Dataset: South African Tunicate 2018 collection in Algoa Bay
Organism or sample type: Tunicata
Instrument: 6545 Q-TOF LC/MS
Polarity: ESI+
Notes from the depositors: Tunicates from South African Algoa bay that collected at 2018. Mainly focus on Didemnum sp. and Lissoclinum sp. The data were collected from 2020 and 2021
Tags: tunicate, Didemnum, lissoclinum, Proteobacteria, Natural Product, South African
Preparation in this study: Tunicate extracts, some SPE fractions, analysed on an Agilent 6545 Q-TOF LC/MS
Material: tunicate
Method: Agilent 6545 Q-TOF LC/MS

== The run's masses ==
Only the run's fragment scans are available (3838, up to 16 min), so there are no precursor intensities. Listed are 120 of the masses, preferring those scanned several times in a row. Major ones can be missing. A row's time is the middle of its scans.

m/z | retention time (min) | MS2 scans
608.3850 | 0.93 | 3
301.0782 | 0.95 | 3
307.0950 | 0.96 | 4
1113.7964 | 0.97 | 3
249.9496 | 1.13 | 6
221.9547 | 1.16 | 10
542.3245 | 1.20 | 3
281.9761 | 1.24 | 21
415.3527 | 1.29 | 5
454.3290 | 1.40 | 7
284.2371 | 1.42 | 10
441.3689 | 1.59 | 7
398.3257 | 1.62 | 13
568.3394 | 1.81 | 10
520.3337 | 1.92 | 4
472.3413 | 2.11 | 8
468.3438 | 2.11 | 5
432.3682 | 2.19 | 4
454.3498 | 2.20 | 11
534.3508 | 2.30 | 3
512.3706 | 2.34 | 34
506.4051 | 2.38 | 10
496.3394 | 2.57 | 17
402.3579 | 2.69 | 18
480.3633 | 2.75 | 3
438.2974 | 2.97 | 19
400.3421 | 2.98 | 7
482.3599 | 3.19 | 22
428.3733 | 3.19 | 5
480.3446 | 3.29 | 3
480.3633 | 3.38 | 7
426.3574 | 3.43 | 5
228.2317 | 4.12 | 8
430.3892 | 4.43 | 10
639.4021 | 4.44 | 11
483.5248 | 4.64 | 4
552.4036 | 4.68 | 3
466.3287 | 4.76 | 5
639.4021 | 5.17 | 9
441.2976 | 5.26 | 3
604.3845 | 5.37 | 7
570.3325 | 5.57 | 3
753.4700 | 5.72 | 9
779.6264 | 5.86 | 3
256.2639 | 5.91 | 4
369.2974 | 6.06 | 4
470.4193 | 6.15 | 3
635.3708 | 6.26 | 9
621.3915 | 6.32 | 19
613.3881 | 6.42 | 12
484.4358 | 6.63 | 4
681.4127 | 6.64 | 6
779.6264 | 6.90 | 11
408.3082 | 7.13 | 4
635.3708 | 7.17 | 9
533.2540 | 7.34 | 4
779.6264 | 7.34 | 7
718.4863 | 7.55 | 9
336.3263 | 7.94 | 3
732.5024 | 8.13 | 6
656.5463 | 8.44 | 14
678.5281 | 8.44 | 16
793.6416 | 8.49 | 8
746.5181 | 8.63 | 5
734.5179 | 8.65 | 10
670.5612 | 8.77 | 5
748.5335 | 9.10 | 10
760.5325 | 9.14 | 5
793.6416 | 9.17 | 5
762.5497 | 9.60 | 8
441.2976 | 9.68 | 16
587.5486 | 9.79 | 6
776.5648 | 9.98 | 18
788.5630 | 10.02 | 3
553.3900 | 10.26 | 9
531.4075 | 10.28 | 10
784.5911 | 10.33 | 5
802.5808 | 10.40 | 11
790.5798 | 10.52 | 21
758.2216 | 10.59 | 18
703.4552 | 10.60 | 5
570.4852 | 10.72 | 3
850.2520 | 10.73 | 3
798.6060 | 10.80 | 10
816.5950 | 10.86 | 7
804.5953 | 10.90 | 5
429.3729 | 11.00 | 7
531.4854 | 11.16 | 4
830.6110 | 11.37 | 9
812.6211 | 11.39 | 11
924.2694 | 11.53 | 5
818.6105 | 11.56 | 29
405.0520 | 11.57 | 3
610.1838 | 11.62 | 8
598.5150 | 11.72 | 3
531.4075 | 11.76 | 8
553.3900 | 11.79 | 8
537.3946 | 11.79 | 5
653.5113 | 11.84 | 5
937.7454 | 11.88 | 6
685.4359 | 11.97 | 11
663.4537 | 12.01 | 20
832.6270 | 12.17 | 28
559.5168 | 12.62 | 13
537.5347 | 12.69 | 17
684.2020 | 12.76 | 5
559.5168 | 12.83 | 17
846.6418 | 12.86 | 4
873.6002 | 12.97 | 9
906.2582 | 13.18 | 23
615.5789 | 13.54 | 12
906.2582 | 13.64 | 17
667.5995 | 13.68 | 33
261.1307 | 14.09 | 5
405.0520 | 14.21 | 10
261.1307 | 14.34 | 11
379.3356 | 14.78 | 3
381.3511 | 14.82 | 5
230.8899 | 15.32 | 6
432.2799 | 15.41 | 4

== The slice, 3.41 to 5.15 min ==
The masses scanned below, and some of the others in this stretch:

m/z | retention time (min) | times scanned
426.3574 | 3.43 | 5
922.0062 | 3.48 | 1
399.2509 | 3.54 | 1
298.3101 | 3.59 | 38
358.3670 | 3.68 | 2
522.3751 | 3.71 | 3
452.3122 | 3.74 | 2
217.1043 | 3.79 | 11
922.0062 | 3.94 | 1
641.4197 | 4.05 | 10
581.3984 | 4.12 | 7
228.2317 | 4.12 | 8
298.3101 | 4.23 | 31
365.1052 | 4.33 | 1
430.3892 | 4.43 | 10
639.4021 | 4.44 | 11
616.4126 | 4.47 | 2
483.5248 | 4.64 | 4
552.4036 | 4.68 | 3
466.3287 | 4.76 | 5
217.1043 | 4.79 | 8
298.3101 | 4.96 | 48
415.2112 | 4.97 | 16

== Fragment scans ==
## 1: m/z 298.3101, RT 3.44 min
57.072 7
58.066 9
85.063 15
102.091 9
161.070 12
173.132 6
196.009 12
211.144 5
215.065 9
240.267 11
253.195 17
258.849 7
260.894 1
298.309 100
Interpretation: Ion C19H40NO+, likely [M+H]+ of C19H39NO; structure open.

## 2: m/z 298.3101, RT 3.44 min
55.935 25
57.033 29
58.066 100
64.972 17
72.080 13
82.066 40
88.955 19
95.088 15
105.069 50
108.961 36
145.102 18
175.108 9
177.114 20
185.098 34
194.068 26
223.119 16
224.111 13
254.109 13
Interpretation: Ion C19H40NO+, likely [M+H]+ of C19H39NO; structure open.

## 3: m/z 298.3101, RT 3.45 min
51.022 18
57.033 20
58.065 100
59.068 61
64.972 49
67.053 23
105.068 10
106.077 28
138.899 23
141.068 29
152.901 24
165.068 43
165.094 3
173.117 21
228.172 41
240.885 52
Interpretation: Ion C19H40NO+, likely [M+H]+ of C19H39NO; structure open. Much of the strong signal is not assigned to this ion.

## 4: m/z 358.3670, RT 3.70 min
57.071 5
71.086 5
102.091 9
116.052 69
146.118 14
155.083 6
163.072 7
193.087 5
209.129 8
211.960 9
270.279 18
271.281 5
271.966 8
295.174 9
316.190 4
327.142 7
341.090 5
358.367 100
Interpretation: Composition C22H48NO2+; not identified further. This scan alone may not settle the call.

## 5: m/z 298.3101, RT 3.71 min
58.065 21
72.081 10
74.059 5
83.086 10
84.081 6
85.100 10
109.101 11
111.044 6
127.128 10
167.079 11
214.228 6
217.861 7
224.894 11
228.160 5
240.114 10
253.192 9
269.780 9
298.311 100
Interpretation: Ion formula probably C19H40NO+.

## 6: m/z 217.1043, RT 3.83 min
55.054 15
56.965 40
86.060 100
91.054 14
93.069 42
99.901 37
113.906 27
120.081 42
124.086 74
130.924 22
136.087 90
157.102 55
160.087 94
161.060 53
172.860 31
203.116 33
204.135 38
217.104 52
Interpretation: Low-mass fragments fit 157.102 C12H13+, 136.087 C7H10N3+, 124.086 C6H10N3+, 91.054 C7H7+, 86.060 C4H8NO+, 55.054 C4H7+.

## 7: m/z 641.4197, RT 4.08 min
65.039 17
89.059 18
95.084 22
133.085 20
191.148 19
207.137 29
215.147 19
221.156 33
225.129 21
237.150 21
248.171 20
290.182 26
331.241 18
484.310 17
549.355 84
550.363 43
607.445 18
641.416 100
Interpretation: Ion formula probably C42H57O5+. The call may need more than this one scan.

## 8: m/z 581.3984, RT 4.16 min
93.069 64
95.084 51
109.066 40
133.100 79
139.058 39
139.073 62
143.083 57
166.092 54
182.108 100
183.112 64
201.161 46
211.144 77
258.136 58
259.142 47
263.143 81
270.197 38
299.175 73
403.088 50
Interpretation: Low-mass fragments fit 133.100 C10H13+, 109.066 C7H9O+.

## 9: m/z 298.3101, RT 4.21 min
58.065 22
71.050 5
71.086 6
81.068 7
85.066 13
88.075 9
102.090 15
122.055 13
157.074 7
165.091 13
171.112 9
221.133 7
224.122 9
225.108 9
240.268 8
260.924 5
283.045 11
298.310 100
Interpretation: Ion C19H40NO+, likely [M+H]+ of C19H39NO; structure open.

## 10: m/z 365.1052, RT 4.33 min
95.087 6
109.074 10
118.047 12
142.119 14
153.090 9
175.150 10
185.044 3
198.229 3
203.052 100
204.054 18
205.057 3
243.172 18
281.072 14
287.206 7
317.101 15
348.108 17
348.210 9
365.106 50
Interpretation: Ion C12H22NaO11+, likely [M+Na]+ of C12H22O11; structure open.

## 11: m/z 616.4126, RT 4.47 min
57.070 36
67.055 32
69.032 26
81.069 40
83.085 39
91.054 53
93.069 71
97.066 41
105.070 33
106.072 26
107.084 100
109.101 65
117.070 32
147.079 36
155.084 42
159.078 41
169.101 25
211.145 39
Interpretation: Low-mass fragments fit 169.101 C13H13+, 117.070 C9H9+, 109.101 C8H13+, 105.070 C8H9+, 97.066 C6H9O+, 91.054 C7H7+, 83.085 C6H11+, 81.069 C6H9+, 67.055 C5H7+, 57.070 C4H9+.

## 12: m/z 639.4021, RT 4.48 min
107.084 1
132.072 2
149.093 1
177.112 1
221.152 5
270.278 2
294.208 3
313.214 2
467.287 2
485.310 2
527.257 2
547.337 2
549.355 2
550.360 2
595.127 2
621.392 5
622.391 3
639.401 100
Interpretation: Ion C40H56NaO5+, likely [M+Na]+ of C40H56O5; structure open. Likely class: Prenol lipids. This scan alone may not settle the call.
Possible structures for C40H56O5 [M+Na]+ (probability): 0.26 Fucoxanthinol, CC(C=C=C1C(C)(C)CC(O)CC1(C)O)=CC=CC(C)=CC=CC=C(C)C=CC=C(C)C(=O)CC12OC1(C)CC(O)CC2(C)C | 0.03 Allenicmytiloxanthin, CC(C=C=C1C(C)(C)CC(O)CC1(C)O)=CC=CC(C)=CC=CC=C(C)C=CC=C(C)C(O)=CC(=O)C1(C)CC(O)CC1(C)C | 0.71 something else
Annotated peaks: 639.401 = C40H56NaO5+ precursor | 621.392 = C40H54NaO4+ | 550.360 = C33H51NaO5+• | 547.337 = C33H48NaO5+ | 313.214 = C19H30NaO2+ | 221.152 = C12H22NaO2+ | 149.093 = C8H14NaO+

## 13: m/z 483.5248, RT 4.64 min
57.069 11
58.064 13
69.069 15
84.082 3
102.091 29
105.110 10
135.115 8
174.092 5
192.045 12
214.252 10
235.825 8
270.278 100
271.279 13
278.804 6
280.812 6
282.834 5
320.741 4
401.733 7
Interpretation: Candidate ion formulas, none certain: C31H67N2O+, score 0.21.

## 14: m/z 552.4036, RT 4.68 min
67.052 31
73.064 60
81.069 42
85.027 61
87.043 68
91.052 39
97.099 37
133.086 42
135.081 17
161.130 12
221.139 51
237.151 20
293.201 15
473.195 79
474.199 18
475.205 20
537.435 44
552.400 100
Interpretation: Composition C28H59NO7P+; not identified further. This scan alone may not settle the call.

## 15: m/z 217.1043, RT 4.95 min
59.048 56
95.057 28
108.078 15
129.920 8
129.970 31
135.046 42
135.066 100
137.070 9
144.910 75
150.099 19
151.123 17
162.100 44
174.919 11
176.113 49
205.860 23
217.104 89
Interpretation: Low-mass fragments fit 59.048 C3H7O+.

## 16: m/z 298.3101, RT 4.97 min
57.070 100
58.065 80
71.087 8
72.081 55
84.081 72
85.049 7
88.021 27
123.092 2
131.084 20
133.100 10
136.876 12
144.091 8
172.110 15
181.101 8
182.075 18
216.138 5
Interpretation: Composition C19H40NO+; not identified further.
Possible structures for C19H40NO [M]+ (probability): 0.13 dimethyl-(oxiran-2-ylmethyl)-tetradecylazanium, CCCCCCCCCCCCCC[N+](C)(C)CC1CO1 | 0.87 something else
Annotated peaks: 84.081 = C5H10N+ | 72.081 = C4H10N+ | 58.065 = C3H8N+ | 57.070 = C4H9+

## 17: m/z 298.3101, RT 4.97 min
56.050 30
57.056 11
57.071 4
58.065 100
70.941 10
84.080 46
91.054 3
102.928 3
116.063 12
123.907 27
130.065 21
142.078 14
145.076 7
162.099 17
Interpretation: Composition C19H40NO+; not identified further.
Annotated peaks: 84.080 = C5H10N+ | 58.065 = C3H8N+ | 56.050 = C3H6N+

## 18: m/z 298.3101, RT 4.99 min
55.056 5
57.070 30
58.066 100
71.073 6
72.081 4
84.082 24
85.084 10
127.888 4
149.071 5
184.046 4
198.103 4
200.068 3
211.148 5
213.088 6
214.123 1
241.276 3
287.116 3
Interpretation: Composition C19H40NO+; not identified further.
Possible structures for C19H40NO [M]+ (probability): 0.13 dimethyl-(oxiran-2-ylmethyl)-tetradecylazanium, CCCCCCCCCCCCCC[N+](C)(C)CC1CO1 | 0.87 something else
Annotated peaks: 84.082 = C5H10N+ | 58.066 = C3H8N+ | 57.070 = C4H9+

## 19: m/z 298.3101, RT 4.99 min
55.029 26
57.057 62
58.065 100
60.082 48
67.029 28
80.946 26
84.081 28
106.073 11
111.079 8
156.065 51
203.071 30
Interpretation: Composition C19H40NO+; not identified further.
Annotated peaks: 84.081 = C5H10N+ | 60.082 = C3H10N+ | 58.065 = C3H8N+

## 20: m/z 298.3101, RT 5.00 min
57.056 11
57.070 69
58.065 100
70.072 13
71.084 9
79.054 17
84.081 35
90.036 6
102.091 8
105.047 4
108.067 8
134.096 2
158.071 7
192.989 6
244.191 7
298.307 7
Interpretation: Composition C19H40NO+; not identified further.
Possible structures for C19H40NO [M]+ (probability): 0.13 dimethyl-(oxiran-2-ylmethyl)-tetradecylazanium, CCCCCCCCCCCCCC[N+](C)(C)CC1CO1 | 0.87 something else
Annotated peaks: 298.307 = C19H40NO+ precursor | 102.091 = C5H12NO+ | 84.081 = C5H10N+ | 79.054 = C6H7+ | 58.065 = C3H8N+ | 57.070 = C4H9+

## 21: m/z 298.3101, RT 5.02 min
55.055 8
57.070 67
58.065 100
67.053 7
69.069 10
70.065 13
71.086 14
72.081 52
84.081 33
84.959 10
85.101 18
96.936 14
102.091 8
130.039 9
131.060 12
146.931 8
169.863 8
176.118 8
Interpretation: Composition C19H40NO+; not identified further.
Possible structures for C19H40NO [M]+ (probability): 0.13 dimethyl-(oxiran-2-ylmethyl)-tetradecylazanium, CCCCCCCCCCCCCC[N+](C)(C)CC1CO1 | 0.87 something else
Annotated peaks: 102.091 = C5H12NO+ | 85.101 = C6H13+ | 84.081 = C5H10N+ | 72.081 = C4H10N+ | 71.086 = C5H11+ | 70.065 = C4H8N+ | 69.069 = C5H9+ | 58.065 = C3H8N+ | 57.070 = C4H9+ | 55.055 = C4H7+

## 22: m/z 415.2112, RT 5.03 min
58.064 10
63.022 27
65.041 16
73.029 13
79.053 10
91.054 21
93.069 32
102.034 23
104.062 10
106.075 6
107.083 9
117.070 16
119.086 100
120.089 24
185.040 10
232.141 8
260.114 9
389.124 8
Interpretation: Composition C24H31O6+; not identified further.
Possible structures (probability): 0.13 Schizandrin, COc1cc2c(c(OC)c1OC)-c1c(cc(OC)c(OC)c1OC)CC(C)(O)C(C)C2 as [M+H-H2O]+ | 0.07 CCc1ccc(C2OC3COC(c4ccc(CC)cc4)OC3C(C(O)CO)O2)cc1 as [M+H]+ | 0.80 something else
Annotated peaks: 119.086 = C9H11+ | 117.070 = C9H9+ | 104.062 = C8H8+• | 91.054 = C7H7+ | 73.029 = C3H5O2+

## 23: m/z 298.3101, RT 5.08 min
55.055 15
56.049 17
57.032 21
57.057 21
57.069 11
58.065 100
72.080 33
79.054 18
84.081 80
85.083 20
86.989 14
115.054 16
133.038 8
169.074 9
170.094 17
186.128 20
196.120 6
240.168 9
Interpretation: Composition C19H40NO+; not identified further.
Possible structures for C19H40NO [M]+ (probability): 0.13 dimethyl-(oxiran-2-ylmethyl)-tetradecylazanium, CCCCCCCCCCCCCC[N+](C)(C)CC1CO1 | 0.87 something else
Annotated peaks: 84.081 = C5H10N+ | 79.054 = C6H7+ | 72.080 = C4H10N+ | 58.065 = C3H8N+ | 56.049 = C3H6N+ | 55.055 = C4H7+

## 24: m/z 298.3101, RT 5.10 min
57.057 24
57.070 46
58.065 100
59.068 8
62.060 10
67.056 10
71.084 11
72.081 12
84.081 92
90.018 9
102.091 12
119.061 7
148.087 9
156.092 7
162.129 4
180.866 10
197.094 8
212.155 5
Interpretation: Composition C19H40NO+; not identified further.
Possible structures for C19H40NO [M]+ (probability): 0.13 dimethyl-(oxiran-2-ylmethyl)-tetradecylazanium, CCCCCCCCCCCCCC[N+](C)(C)CC1CO1 | 0.87 something else
Annotated peaks: 102.091 = C5H12NO+ | 84.081 = C5H10N+ | 72.081 = C4H10N+ | 62.060 = C2H8NO+ | 58.065 = C3H8N+ | 57.070 = C4H9+

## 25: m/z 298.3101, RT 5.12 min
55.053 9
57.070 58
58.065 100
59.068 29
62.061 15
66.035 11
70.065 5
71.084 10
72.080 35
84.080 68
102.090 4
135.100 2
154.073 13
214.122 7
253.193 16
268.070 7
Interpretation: Composition C19H40NO+; not identified further.
Possible structures for C19H40NO [M]+ (probability): 0.13 dimethyl-(oxiran-2-ylmethyl)-tetradecylazanium, CCCCCCCCCCCCCC[N+](C)(C)CC1CO1 | 0.87 something else
Annotated peaks: 84.080 = C5H10N+ | 72.080 = C4H10N+ | 70.065 = C4H8N+ | 62.061 = C2H8NO+ | 58.065 = C3H8N+ | 57.070 = C4H9+

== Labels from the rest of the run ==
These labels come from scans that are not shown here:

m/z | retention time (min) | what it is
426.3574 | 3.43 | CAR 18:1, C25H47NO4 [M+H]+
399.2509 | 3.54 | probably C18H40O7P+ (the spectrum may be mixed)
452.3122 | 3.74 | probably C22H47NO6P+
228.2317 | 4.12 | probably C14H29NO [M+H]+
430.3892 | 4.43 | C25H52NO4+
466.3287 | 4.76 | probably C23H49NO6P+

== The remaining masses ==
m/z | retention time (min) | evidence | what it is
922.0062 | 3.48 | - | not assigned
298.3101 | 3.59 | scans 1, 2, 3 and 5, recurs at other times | probably C19H39NO [M+H]+ (perhaps background, or a peak's tail)
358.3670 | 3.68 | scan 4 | probably C22H48NO2+
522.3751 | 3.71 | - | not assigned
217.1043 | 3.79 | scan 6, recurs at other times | not assigned (perhaps background, or a peak's tail)
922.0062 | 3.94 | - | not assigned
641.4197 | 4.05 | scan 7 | tentatively C42H57O5+
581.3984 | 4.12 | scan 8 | not assigned
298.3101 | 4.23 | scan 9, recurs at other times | probably C19H39NO [M+H]+ (perhaps background, or a peak's tail)
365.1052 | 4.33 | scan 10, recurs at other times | probably C12H22O11 [M+Na]+ (perhaps background, or a peak's tail)
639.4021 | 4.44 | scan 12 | probably C40H56O5 [M+Na]+
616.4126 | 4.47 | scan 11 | not assigned
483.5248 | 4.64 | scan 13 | not assigned
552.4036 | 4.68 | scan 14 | probably C28H59NO7P+
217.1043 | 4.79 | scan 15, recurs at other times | not assigned (perhaps background, or a peak's tail)
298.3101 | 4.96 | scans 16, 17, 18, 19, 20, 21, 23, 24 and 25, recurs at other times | C19H40NO+ (perhaps background, or a peak's tail)
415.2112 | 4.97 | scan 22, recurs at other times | C24H31O6+ (perhaps background, or a peak's tail)